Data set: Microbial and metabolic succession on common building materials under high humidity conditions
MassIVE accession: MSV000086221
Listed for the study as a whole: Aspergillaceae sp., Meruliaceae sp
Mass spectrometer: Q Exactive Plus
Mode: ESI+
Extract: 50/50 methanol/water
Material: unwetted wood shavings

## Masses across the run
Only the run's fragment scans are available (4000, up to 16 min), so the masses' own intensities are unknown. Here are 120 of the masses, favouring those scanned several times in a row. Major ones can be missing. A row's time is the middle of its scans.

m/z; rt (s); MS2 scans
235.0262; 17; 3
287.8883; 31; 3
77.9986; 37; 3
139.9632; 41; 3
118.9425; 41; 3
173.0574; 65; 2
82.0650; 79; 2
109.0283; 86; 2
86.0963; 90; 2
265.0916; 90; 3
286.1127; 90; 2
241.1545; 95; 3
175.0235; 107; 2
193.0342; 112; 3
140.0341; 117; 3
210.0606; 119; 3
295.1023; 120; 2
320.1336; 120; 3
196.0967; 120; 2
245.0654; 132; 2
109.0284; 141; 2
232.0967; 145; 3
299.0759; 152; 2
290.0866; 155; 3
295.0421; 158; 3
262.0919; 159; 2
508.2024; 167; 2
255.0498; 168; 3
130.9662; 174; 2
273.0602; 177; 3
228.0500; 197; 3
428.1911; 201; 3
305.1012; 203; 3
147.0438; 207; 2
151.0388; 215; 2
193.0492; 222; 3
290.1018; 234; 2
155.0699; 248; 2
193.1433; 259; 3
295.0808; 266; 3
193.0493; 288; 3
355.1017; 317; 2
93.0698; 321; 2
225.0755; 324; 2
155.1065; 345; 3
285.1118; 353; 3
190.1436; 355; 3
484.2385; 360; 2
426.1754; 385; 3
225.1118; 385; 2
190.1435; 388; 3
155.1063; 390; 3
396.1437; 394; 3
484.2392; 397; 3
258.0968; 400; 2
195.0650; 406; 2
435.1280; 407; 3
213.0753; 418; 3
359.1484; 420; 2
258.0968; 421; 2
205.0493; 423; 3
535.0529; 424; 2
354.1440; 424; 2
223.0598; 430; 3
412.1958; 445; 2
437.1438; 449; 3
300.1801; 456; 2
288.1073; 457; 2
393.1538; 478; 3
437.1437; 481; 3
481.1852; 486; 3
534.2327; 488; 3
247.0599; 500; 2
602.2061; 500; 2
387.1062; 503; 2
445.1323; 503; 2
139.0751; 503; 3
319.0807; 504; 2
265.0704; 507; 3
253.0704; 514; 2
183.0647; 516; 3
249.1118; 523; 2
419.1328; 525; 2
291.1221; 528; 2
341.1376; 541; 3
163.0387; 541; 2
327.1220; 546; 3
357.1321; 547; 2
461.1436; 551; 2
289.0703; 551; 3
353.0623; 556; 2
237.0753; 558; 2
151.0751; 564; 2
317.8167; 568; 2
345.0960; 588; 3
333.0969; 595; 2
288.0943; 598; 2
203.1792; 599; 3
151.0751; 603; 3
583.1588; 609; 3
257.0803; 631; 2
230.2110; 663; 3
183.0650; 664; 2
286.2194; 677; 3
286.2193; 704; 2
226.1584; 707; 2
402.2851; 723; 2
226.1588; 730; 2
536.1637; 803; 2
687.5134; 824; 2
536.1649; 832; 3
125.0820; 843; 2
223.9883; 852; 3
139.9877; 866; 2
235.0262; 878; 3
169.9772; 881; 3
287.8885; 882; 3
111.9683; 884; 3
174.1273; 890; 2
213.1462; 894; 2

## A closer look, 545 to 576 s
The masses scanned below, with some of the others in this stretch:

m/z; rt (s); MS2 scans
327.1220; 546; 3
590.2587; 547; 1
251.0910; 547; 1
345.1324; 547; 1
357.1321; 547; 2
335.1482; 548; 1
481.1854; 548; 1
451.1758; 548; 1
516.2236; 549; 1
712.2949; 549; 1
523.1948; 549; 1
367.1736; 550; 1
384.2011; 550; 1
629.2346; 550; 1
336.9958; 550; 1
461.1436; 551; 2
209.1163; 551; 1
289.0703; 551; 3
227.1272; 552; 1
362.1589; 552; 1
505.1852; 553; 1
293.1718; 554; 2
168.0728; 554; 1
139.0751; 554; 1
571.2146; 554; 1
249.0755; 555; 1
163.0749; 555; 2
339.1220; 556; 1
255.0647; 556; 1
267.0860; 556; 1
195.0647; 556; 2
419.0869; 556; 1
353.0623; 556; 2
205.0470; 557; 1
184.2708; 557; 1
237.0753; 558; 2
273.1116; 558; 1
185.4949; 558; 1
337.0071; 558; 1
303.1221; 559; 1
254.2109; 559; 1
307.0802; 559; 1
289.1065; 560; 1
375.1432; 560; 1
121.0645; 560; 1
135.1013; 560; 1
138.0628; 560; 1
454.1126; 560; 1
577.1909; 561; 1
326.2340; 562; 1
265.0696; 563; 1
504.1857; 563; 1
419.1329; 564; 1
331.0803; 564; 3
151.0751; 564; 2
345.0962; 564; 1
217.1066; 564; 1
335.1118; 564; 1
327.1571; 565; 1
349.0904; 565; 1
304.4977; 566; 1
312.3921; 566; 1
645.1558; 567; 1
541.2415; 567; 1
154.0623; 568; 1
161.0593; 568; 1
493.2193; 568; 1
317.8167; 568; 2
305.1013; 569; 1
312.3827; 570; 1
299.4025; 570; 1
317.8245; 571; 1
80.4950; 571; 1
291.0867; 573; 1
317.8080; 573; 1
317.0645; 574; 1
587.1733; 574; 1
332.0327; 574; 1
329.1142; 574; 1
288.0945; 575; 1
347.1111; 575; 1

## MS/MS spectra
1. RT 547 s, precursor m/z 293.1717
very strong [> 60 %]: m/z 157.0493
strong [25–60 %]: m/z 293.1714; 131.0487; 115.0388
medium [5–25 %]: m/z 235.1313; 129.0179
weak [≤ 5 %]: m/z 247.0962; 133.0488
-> Low-mass fragments fit 115.0388 C5H7O3+. Formula candidates: C15H26NaO4+ 0.15. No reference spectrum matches.

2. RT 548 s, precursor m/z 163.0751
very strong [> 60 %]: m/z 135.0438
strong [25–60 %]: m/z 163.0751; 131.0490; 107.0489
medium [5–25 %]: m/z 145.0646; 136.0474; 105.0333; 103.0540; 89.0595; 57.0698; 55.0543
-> The ion is C10H11O2+. Estimated probability 1.00.
Peak assignments:
- 55.0543 C4H7+
- 103.0540 C8H7+ loss of C2H4O2
- 105.0333 C7H5O+ loss of C3H6O
- 107.0489 C7H7O+ loss of C3H4O
- 131.0490 C9H7O+ loss of CH4O
- 135.0438 C8H7O2+ loss of C2H4
- 145.0646 C10H9O+ loss of H2O
- 163.0751 C10H11O2+ precursor

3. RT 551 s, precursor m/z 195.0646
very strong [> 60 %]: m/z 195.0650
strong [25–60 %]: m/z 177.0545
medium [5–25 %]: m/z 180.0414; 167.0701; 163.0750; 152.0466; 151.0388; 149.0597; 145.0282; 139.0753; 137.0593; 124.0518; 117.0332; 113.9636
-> The ion is C10H11O4+. Estimated probability 0.99.
Peak assignments:
- 117.0332 C8H5O+ loss of C2H6O3
- 124.0518 C7H8O2+•
- 137.0593 C8H9O2+ loss of C2H2O2
- 139.0753 C8H11O2+ loss of C2O2
- 145.0282 C9H5O2+
- 149.0597 C9H9O2+ loss of CH2O2
- 151.0388 C8H7O3+ loss of C2H4O
- 152.0466 C8H8O3+•
- 167.0701 C9H11O3+ loss of CO
- 177.0545 C10H9O3+ loss of H2O
- 180.0414 C9H8O4+•
- 195.0650 C10H11O4+ precursor

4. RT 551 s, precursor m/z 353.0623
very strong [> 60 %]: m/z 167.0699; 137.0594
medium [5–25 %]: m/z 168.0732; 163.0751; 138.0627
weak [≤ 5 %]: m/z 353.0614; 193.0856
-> C17H14NaO7+; most likely C17H14O7 as [M+Na]+. No structure assigned. This ion alone may not settle the call. Estimated probability 0.80.
Peak assignments:
- 137.0594 C8H9O2+
- 163.0751 C10H11O2+
- 167.0699 C9H11O3+
- 353.0614 C17H14NaO7+ precursor

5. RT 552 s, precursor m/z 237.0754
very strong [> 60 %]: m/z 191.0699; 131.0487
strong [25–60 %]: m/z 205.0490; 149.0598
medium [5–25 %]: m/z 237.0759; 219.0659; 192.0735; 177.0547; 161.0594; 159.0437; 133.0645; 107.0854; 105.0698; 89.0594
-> C12H13O5+; most likely C12H12O5 as [M+H]+. No structure assigned. Estimated probability 0.84.
Peak assignments:
- 89.0594 C4H9O2+
- 105.0698 C8H9+
- 107.0854 C8H11+
- 131.0487 C9H7O+
- 133.0645 C9H9O+
- 149.0598 C9H9O2+ loss of C3H4O3
- 159.0437 C10H7O2+ loss of C2H6O3
- 161.0594 C10H9O2+ loss of C2H4O3
- 177.0547 C10H9O3+ loss of C2H4O2
- 191.0699 C11H11O3+ loss of CH2O2
- 205.0490 C11H9O4+ loss of CH4O
- 219.0659 C12H11O4+ loss of H2O
- 237.0759 C12H13O5+ precursor

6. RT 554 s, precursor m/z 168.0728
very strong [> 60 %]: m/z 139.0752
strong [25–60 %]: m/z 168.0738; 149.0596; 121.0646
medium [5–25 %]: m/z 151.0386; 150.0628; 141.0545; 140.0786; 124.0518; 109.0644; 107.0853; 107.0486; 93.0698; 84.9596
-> Low-mass fragments fit 107.0853 C8H11+, 93.0698 C7H9+. No formula scored well. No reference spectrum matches.

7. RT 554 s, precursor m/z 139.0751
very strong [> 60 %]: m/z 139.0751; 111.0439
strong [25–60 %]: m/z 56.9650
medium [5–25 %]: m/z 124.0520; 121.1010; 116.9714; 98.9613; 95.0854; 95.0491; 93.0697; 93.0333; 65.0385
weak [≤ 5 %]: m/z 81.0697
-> C8H11O2+; most likely C8H10O2 as [M+H]+. No structure assigned. Estimated probability 0.96.
Peak assignments:
- 65.0385 C5H5+ loss of C3H6O2
- 81.0697 C6H9+ loss of C2H2O2
- 93.0333 C6H5O+ loss of C2H6O
- 93.0697 C7H9+ loss of CH2O2
- 95.0491 C6H7O+ loss of C2H4O
- 95.0854 C7H11+ loss of CO2
- 111.0439 C6H7O2+ loss of C2H4
- 124.0520 C7H8O2+•
- 139.0751 C8H11O2+ precursor

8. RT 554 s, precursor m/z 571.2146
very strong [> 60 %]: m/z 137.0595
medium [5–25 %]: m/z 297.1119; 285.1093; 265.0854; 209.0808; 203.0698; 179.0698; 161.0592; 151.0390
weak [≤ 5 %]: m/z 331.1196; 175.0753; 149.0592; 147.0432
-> Best ion formula, uncertain: C30H35O11+. This scan alone may not settle the call. Estimated probability 0.86.
Peak assignments:
- 137.0595 C8H9O2+
- 147.0432 C9H7O2+
- 149.0592 C9H9O2+
- 151.0390 C8H7O3+
- 161.0592 C10H9O2+
- 175.0753 C11H11O2+
- 179.0698 C10H11O3+
- 203.0698 C12H11O3+
- 209.0808 C11H13O4+
- 265.0854 C17H13O3+
- 297.1119 C18H17O4+

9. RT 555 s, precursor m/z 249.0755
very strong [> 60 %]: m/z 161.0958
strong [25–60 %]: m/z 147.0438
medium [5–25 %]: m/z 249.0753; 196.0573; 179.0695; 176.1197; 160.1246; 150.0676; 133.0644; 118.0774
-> Best ion formula, uncertain: C13H13O5+. This ion alone may not settle the call. Estimated probability 0.84.
Peak assignments:
- 118.0774 C9H10+•
- 133.0644 C9H9O+
- 147.0438 C9H7O2+
- 161.0958 C11H13O+ loss of C2O4
- 179.0695 C10H11O3+ loss of C3H2O2
- 249.0753 C13H13O5+ precursor

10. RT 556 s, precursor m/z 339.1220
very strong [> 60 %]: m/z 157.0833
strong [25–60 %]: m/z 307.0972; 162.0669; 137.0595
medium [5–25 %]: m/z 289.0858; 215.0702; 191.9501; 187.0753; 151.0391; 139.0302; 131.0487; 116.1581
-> Best ion formula, uncertain: C20H19O5+. Possibly formed in the source. Estimated probability 0.85.
Peak assignments:
- 131.0487 C9H7O+
- 137.0595 C8H9O2+
- 151.0391 C8H7O3+
- 162.0669 C10H10O2+•
- 187.0753 C12H11O2+
- 215.0702 C13H11O3+
- 289.0858 C19H13O3+
- 307.0972 C19H15O4+ loss of CH4O

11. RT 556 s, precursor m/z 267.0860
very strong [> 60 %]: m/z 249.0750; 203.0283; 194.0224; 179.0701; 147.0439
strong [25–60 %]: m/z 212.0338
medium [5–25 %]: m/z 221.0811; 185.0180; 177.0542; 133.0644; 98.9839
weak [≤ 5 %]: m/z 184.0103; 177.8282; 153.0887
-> Best ion formula, uncertain: C13H15O6+. Estimated probability 0.87.
Peak assignments:
- 133.0644 C9H9O+
- 147.0439 C9H7O2+
- 177.0542 C10H9O3+ loss of C3H6O3
- 179.0701 C10H11O3+ loss of C3H4O3
- 221.0811 C12H13O4+ loss of CH2O2
- 249.0750 C13H13O5+ loss of H2O

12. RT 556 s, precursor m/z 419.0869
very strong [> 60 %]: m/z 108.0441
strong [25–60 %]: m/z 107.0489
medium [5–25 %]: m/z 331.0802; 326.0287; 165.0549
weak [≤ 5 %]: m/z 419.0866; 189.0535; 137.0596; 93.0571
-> Formula candidates: C22H15N2O7+ 0.54. If right, neutral C22H14N2O7, [M+H]+. Under C22H15N2O7+: assigned product ions: 189.0535 C11H9O3+, 108.0441 C6H6NO+, 107.0489 C7H7O+. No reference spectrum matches.

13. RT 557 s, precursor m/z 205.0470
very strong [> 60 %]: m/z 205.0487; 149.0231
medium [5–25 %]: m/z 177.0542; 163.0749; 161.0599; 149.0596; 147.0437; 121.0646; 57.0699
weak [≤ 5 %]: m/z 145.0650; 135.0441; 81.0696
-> Low-mass fragments fit 121.0646 C8H9O+. Formula candidates: C9H10NaO4+ 0.26. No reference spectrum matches.

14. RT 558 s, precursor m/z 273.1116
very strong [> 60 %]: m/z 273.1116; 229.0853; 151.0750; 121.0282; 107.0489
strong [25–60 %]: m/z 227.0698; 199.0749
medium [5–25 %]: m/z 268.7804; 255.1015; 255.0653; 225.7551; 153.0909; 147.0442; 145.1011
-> The ion is C16H17O4+. Estimated probability 0.99.
Peak assignments:
- 107.0489 C7H7O+
- 121.0282 C7H5O2+
- 145.1011 C11H13+
- 147.0442 C9H7O2+
- 151.0750 C9H11O2+
- 153.0909 C9H13O2+
- 199.0749 C13H11O2+ loss of C3H6O2
- 227.0698 C14H11O3+ loss of C2H6O
- 229.0853 C14H13O3+ loss of C2H4O
- 255.1015 C16H15O3+ loss of H2O
- 273.1116 C16H17O4+ precursor

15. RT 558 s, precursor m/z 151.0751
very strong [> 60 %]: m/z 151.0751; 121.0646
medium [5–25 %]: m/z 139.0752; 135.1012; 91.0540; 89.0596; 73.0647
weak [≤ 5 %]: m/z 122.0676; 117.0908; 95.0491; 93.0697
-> The ion is C9H11O2+. Estimated probability 1.00.
Peak assignments:
- 91.0540 C7H7+ loss of C2H4O2
- 93.0697 C7H9+ loss of C2H2O2
- 95.0491 C6H7O+ loss of C3H4O
- 121.0646 C8H9O+ loss of CH2O
- 151.0751 C9H11O2+ precursor

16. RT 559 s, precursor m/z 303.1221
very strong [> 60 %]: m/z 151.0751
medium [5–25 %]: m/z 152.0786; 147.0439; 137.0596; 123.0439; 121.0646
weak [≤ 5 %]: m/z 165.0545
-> C17H19O5+; most likely C17H18O5 as [M+H]+. No structure assigned. Estimated probability 0.96.
Peak assignments:
- 121.0646 C8H9O+
- 123.0439 C7H7O2+
- 137.0596 C8H9O2+
- 147.0439 C9H7O2+
- 151.0751 C9H11O2+
- 165.0545 C9H9O3+

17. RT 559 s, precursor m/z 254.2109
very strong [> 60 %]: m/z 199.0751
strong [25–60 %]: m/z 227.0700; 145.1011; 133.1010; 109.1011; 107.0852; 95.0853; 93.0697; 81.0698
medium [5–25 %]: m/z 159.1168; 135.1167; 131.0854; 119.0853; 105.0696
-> Best ion formula, uncertain: C15H28NO2+. Estimated probability 0.87.
Peak assignments:
- 81.0698 C6H9+
- 93.0697 C7H9+
- 95.0853 C7H11+
- 105.0696 C8H9+
- 107.0852 C8H11+
- 109.1011 C8H13+
- 119.0853 C9H11+
- 131.0854 C10H11+
- 133.1010 C10H13+
- 135.1167 C10H15+
- 159.1168 C12H15+

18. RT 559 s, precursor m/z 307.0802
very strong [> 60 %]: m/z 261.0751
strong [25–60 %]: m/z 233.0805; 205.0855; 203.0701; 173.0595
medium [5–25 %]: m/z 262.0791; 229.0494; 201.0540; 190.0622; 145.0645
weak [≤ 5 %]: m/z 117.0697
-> The ion is C15H15O7+. Estimated probability 0.98.
Peak assignments:
- 117.0697 C9H9+
- 145.0645 C10H9O+
- 173.0595 C11H9O2+
- 201.0540 C12H9O3+
- 203.0701 C12H11O3+
- 205.0855 C12H13O3+
- 229.0494 C13H9O4+ loss of C2H6O3
- 233.0805 C13H13O4+ loss of C2H2O3
- 261.0751 C14H13O5+ loss of CH2O2

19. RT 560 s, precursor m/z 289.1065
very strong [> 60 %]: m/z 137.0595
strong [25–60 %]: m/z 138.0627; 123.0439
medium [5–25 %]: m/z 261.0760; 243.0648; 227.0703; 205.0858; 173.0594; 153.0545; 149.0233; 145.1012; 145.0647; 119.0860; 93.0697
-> C16H17O5+; most likely C16H16O5 as [M+H]+. No structure assigned. Estimated probability 0.84.
Peak assignments:
- 93.0697 C7H9+
- 119.0860 C9H11+
- 123.0439 C7H7O2+
- 137.0595 C8H9O2+
- 145.0647 C10H9O+
- 145.1012 C11H13+
- 149.0233 C8H5O3+
- 153.0545 C8H9O3+
- 173.0594 C11H9O2+
- 205.0858 C12H13O3+ loss of C4H4O2
- 227.0703 C14H11O3+ loss of C2H6O2
- 243.0648 C14H11O4+ loss of C2H6O
- 261.0760 C14H13O5+ loss of C2H4

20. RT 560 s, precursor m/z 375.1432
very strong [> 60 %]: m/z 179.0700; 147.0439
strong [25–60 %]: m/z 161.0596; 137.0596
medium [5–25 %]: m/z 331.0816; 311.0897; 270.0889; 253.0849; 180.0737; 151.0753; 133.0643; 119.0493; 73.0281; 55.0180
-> Best ion formula, uncertain: C20H23O7+. Estimated probability 0.77.
Peak assignments:
- 55.0180 C3H3O+
- 73.0281 C3H5O2+
- 119.0493 C8H7O+
- 133.0643 C9H9O+
- 137.0596 C8H9O2+
- 147.0439 C9H7O2+
- 151.0753 C9H11O2+
- 161.0596 C10H9O2+
- 179.0700 C10H11O3+
- 253.0849 C16H13O3+
- 311.0897 C18H15O5+
- 331.0816 C17H15O7+ loss of C3H8

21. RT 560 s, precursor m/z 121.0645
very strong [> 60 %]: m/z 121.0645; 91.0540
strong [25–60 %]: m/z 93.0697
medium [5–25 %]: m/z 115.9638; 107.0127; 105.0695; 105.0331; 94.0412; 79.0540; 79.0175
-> The ion is C8H9O+. Estimated probability 1.00.
Peak assignments:
- 79.0175 C5H3O+ loss of C3H6
- 79.0540 C6H7+ loss of C2H2O
- 91.0540 C7H7+ loss of CH2O
- 93.0697 C7H9+ loss of CO
- 94.0412 C6H6O+•
- 105.0331 C7H5O+ loss of CH4
- 121.0645 C8H9O+ precursor

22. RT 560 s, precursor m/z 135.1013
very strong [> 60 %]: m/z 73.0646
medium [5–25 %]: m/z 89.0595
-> The ion is C6H15O3+. Estimated probability 1.00.
Peak assignments:
- 73.0646 C4H9O+ loss of C2H6O2
- 89.0595 C4H9O2+ loss of C2H6O

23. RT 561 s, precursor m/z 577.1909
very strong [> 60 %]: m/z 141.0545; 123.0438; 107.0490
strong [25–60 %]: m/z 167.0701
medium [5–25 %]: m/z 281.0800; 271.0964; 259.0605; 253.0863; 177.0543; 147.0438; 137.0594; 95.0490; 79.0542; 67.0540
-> Best ion formula, uncertain: C28H33O13+. Estimated probability 0.84.
Peak assignments:
- 67.0540 C5H7+
- 79.0542 C6H7+
- 95.0490 C6H7O+
- 107.0490 C7H7O+
- 123.0438 C7H7O2+
- 137.0594 C8H9O2+
- 141.0545 C7H9O3+
- 147.0438 C9H7O2+
- 167.0701 C9H11O3+
- 177.0543 C10H9O3+
- 253.0863 C16H13O3+
- 259.0605 C14H11O5+
- 271.0964 C16H15O4+
- 281.0800 C17H13O4+

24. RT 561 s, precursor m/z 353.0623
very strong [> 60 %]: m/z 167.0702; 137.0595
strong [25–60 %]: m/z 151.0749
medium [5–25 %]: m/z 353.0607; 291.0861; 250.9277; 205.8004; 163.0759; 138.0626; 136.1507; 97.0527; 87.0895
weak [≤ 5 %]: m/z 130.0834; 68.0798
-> C17H14NaO7+; most likely C17H14O7 as [M+Na]+. No structure assigned. This ion alone may not settle the call. Estimated probability 0.92.
Peak assignments:
- 137.0595 C8H9O2+
- 151.0749 C9H11O2+
- 163.0759 C10H11O2+
- 167.0702 C9H11O3+
- 353.0607 C17H14NaO7+ precursor

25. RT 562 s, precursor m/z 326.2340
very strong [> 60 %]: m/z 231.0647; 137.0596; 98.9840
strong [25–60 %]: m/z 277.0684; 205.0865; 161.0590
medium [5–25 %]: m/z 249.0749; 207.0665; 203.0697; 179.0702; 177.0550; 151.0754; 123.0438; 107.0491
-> Low-mass fragments fit 123.0438 C7H7O2+, 107.0491 C7H7O+. No formula scored well. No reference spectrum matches.

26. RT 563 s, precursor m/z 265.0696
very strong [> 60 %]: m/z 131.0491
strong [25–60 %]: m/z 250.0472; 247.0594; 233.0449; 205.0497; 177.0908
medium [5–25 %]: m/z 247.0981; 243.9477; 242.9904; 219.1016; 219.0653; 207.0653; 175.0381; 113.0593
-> Best ion formula, uncertain: C13H13O6+. Estimated probability 0.81.
Peak assignments:
- 113.0593 C6H9O2+
- 131.0491 C9H7O+
- 175.0381 C10H7O3+ loss of C3H6O3
- 177.0908 C11H13O2+ loss of C2O4
- 205.0497 C11H9O4+ loss of C2H4O2
- 207.0653 C11H11O4+ loss of C2H2O2
- 219.0653 C12H11O4+ loss of CH2O2
- 233.0449 C12H9O5+ loss of CH4O
- 247.0594 C13H11O5+ loss of H2O
- 250.0472 C12H10O6+•

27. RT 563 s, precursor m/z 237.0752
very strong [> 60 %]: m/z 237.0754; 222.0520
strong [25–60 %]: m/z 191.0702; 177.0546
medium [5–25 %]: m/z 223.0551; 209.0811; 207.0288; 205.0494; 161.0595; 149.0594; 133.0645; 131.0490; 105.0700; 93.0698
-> C12H13O5+; most likely C12H12O5 as [M+H]+. No structure assigned. Estimated probability 0.94.
Peak assignments:
- 93.0698 C7H9+
- 105.0700 C8H9+
- 131.0490 C9H7O+
- 133.0645 C9H9O+
- 149.0594 C9H9O2+ loss of C3H4O3
- 161.0595 C10H9O2+ loss of C2H4O3
- 177.0546 C10H9O3+ loss of C2H4O2
- 191.0702 C11H11O3+ loss of CH2O2
- 205.0494 C11H9O4+ loss of CH4O
- 207.0288 C10H7O5+ loss of C2H6
- 209.0811 C11H13O4+ loss of CO
- 222.0520 C11H10O5+•
- 237.0754 C12H13O5+ precursor

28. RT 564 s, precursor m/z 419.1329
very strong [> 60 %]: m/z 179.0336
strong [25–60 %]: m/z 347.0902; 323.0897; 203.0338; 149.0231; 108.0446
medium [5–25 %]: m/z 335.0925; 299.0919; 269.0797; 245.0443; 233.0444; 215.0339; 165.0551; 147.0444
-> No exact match. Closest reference: Hemiphloin, O=C1CC(c2ccc(O)cc2)Oc2cc(O)c(C3OC(CO)C(O)C(O)C3O)c(O)c21 ([M+H]+ 435.1286), shifted by -15.9949 (-O). 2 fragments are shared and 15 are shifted. Likely C21H22O9, observed as [M+H]+. The link is tentative.
Peak assignments:
- 147.0444 C9H7O2+
- 149.0231 C8H5O3+
- 179.0336 C9H7O4+
- 203.0338 C11H7O4+
- 215.0339 C12H7O4+
- 233.0444 C12H9O5+
- 245.0443 C13H9O5+
- 269.0797 C16H13O4+
- 299.0919 C17H15O5+
- 323.0897 C19H15O5+
- 335.0925 C20H15O5+
- 347.0902 C21H15O5+

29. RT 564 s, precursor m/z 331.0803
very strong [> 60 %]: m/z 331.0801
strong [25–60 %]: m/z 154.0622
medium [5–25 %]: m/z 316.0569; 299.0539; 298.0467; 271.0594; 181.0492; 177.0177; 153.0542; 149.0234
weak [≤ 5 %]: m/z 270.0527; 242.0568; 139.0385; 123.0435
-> The ion is C17H15O7+. Estimated probability 1.00.
Peak assignments:
- 123.0435 C7H7O2+
- 139.0385 C7H7O3+
- 149.0234 C8H5O3+
- 153.0542 C8H9O3+
- 154.0622 C8H10O3+•
- 177.0177 C9H5O4+
- 181.0492 C9H9O4+
- 270.0527 C15H10O5+•
- 271.0594 C15H11O5+ loss of C2H4O2
- 298.0467 C16H10O6+•
- 299.0539 C16H11O6+ loss of CH4O
- 316.0569 C16H12O7+•
- 331.0801 C17H15O7+ precursor

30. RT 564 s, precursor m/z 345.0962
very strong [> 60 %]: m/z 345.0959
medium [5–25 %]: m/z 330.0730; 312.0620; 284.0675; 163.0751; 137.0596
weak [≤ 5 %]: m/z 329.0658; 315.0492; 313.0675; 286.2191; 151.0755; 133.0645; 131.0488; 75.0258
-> C18H17O7+; most likely C18H16O7 as [M+H]+. No structure assigned. Estimated probability 1.00.
Possible structures for C18H16O7 [M+H]+ (probability):
- Cirsilineol, COc1cc(-c2cc(=O)c3c(O)c(OC)c(OC)cc3o2)ccc1O, p=0.16
- Eupatorin, COc1ccc(-c2cc(=O)c3c(O)c(OC)c(OC)cc3o2)cc1O, p=0.05
- Eupatilin, COc1ccc(-c2cc(=O)c3c(O)c(OC)c(O)cc3o2)cc1OC, p=0.04
- other, p=0.75
Peak assignments:
- 131.0488 C9H7O+
- 133.0645 C9H9O+
- 137.0596 C8H9O2+
- 151.0755 C9H11O2+
- 163.0751 C10H11O2+
- 284.0675 C16H12O5+•
- 312.0620 C17H12O6+•
- 315.0492 C16H11O7+ loss of C2H6
- 329.0658 C17H13O7+ loss of CH4
- 330.0730 C17H14O7+•
- 345.0959 C18H17O7+ precursor

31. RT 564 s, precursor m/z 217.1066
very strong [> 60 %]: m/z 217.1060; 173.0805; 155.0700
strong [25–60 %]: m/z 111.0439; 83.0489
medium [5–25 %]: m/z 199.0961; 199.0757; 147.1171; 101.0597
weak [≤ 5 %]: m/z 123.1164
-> Tentatively Lactone G (AA-DEG), O=C1CCCCC(=O)OCCOCCO1 (C10H16O5, [M+H]+). Estimated probability 0.61.
Possible structures for C10H16O5 [M+H]+ (probability):
- Lactone G (AA-DEG), O=C1CCCCC(=O)OCCOCCO1, p=0.61
- other, p=0.39
Peak assignments:
- 83.0489 C5H7O+
- 101.0597 C5H9O2+
- 111.0439 C6H7O2+
- 155.0700 C8H11O3+ loss of C2H6O2
- 173.0805 C8H13O4+ loss of C2H4O
- 199.0961 C10H15O4+ loss of H2O
- 217.1060 C10H17O5+ precursor

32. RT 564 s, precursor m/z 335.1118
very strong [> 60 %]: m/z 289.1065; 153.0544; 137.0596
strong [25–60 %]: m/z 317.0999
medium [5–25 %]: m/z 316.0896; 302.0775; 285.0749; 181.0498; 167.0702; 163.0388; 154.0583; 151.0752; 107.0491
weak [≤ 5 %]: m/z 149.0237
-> C17H19O7+; most likely C17H18O7 as [M+H]+. No structure assigned. Estimated probability 0.96.
Peak assignments:
- 107.0491 C7H7O+
- 137.0596 C8H9O2+
- 149.0237 C8H5O3+
- 151.0752 C9H11O2+
- 153.0544 C8H9O3+
- 163.0388 C9H7O3+
- 167.0702 C9H11O3+
- 181.0498 C9H9O4+
- 285.0749 C16H13O5+
- 289.1065 C16H17O5+ loss of CH2O2

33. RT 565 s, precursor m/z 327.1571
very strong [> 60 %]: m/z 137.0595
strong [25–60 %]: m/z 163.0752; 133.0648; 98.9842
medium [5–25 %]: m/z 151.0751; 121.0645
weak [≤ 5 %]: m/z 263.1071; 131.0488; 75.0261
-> The ion is C20H23O4+. Estimated probability 1.00.
Peak assignments:
- 121.0645 C8H9O+
- 131.0488 C9H7O+
- 133.0648 C9H9O+
- 137.0595 C8H9O2+
- 151.0751 C9H11O2+
- 163.0752 C10H11O2+
- 263.1071 C18H15O2+

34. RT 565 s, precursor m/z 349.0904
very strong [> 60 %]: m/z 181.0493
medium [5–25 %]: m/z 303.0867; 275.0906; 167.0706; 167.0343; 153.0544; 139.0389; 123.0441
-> C17H17O8+; most likely C17H16O8 as [M+H]+. No structure assigned. Estimated probability 0.94.
Possible structures for C17H16O8 [M+H]+ (probability):
- 2-(4-hydroxy-3,5-dimethoxyphenyl)chromene-2,3,5,7-tetrol, COc1cc(C2(O)Oc3cc(O)cc(O)c3C=C2O)cc(OC)c1O, p=0.10
- COc1cc(OC)c2c(c1)OC(c1cc(O)c(O)c(O)c1)C(O)C2=O, p=0.03
- other, p=0.87
Peak assignments:
- 123.0441 C7H7O2+
- 139.0389 C7H7O3+
- 153.0544 C8H9O3+
- 167.0343 C8H7O4+
- 167.0706 C9H11O3+
- 181.0493 C9H9O4+
- 275.0906 C15H15O5+ loss of C2H2O3
- 303.0867 C16H15O6+ loss of CH2O2

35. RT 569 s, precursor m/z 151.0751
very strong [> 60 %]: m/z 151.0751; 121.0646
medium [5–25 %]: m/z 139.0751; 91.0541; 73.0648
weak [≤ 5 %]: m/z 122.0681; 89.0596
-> The ion is C9H11O2+. Possibly formed in the source. Estimated probability 1.00.
Peak assignments:
- 91.0541 C7H7+ loss of C2H4O2
- 121.0646 C8H9O+ loss of CH2O
- 151.0751 C9H11O2+ precursor

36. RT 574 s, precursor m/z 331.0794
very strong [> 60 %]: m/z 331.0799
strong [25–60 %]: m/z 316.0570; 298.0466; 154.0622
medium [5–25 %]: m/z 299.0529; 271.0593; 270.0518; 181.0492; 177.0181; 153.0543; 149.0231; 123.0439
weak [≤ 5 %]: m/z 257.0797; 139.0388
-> The ion is C17H15O7+. Estimated probability 1.00.
Peak assignments:
- 123.0439 C7H7O2+
- 139.0388 C7H7O3+
- 149.0231 C8H5O3+
- 153.0543 C8H9O3+
- 154.0622 C8H10O3+•
- 177.0181 C9H5O4+
- 181.0492 C9H9O4+
- 257.0797 C15H13O4+ loss of C2H2O3
- 270.0518 C15H10O5+•
- 271.0593 C15H11O5+ loss of C2H4O2
- 298.0466 C16H10O6+•
- 316.0570 C16H12O7+•
- 331.0799 C17H15O7+ precursor

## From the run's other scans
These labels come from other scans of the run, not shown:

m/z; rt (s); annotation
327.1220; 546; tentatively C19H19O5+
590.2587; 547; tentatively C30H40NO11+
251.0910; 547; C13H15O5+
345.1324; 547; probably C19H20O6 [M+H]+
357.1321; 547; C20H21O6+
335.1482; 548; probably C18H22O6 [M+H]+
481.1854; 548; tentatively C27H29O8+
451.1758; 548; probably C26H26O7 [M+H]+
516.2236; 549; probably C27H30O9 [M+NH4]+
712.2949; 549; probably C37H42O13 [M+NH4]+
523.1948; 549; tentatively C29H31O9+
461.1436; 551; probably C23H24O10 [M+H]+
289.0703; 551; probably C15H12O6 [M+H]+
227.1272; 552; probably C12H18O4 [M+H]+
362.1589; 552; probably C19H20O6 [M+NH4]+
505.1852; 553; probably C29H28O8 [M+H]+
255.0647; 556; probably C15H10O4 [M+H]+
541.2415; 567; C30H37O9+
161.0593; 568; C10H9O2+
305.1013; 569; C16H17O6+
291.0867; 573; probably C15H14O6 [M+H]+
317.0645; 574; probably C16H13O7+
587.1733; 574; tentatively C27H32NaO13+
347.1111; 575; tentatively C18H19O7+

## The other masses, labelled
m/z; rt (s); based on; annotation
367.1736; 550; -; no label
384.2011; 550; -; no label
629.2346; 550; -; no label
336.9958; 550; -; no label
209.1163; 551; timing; probably [M+H-H2O]+ of the molecule that gives 227.1272 (C12H18O4)
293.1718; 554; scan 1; no label
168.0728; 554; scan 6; no label
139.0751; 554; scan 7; probably C8H10O2 [M+H]+
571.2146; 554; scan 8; tentatively C30H35O11+
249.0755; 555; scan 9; tentatively C13H13O5+
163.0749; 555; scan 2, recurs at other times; C10H11O2+ (perhaps background, or a peak's tail)
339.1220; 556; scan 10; tentatively C20H19O5+
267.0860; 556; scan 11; tentatively C13H15O6+
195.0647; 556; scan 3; C10H11O4+
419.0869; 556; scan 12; no label
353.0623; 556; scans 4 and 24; probably C17H14O7 [M+Na]+
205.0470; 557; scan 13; no label
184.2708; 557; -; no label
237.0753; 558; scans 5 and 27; probably C12H12O5 [M+H]+
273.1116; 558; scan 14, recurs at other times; C16H17O4+ (perhaps background, or a peak's tail)
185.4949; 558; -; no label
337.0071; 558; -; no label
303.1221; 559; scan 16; probably C17H18O5 [M+H]+
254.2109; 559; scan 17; tentatively C15H28NO2+
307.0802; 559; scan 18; C15H15O7+
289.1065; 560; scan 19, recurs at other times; probably C16H16O5 [M+H]+ (perhaps background, or a peak's tail)
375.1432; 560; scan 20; tentatively C20H23O7+
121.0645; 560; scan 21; C8H9O+
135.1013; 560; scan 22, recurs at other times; C6H15O3+ (perhaps background, or a peak's tail)
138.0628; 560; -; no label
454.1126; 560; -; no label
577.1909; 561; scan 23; tentatively C28H33O13+
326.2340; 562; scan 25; no label
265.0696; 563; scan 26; tentatively C13H13O6+
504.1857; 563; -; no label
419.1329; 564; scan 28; probably C21H22O9 [M+H]+
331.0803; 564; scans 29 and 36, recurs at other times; C17H15O7+ (perhaps background, or a peak's tail)
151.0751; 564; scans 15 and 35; C9H11O2+
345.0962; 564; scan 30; probably C18H16O7 [M+H]+
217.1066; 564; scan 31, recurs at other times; tentatively Lactone G (AA-DEG), C10H16O5 [M+H]+, usually a lab contaminant (perhaps background, or a peak's tail)
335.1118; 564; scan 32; probably C17H18O7 [M+H]+
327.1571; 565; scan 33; C20H23O4+
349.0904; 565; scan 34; probably C17H16O8 [M+H]+
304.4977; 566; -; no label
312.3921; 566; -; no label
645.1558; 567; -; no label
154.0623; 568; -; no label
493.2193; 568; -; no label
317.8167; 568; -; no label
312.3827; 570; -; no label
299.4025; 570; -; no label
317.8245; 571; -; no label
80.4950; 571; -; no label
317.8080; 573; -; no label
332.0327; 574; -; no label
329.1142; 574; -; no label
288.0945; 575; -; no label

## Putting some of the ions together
- At 552 s, 2 masses probably come from one molecule, C12H18O4: 227.1272 [M+H]+ and 209.1163 [M+H-H2O]+.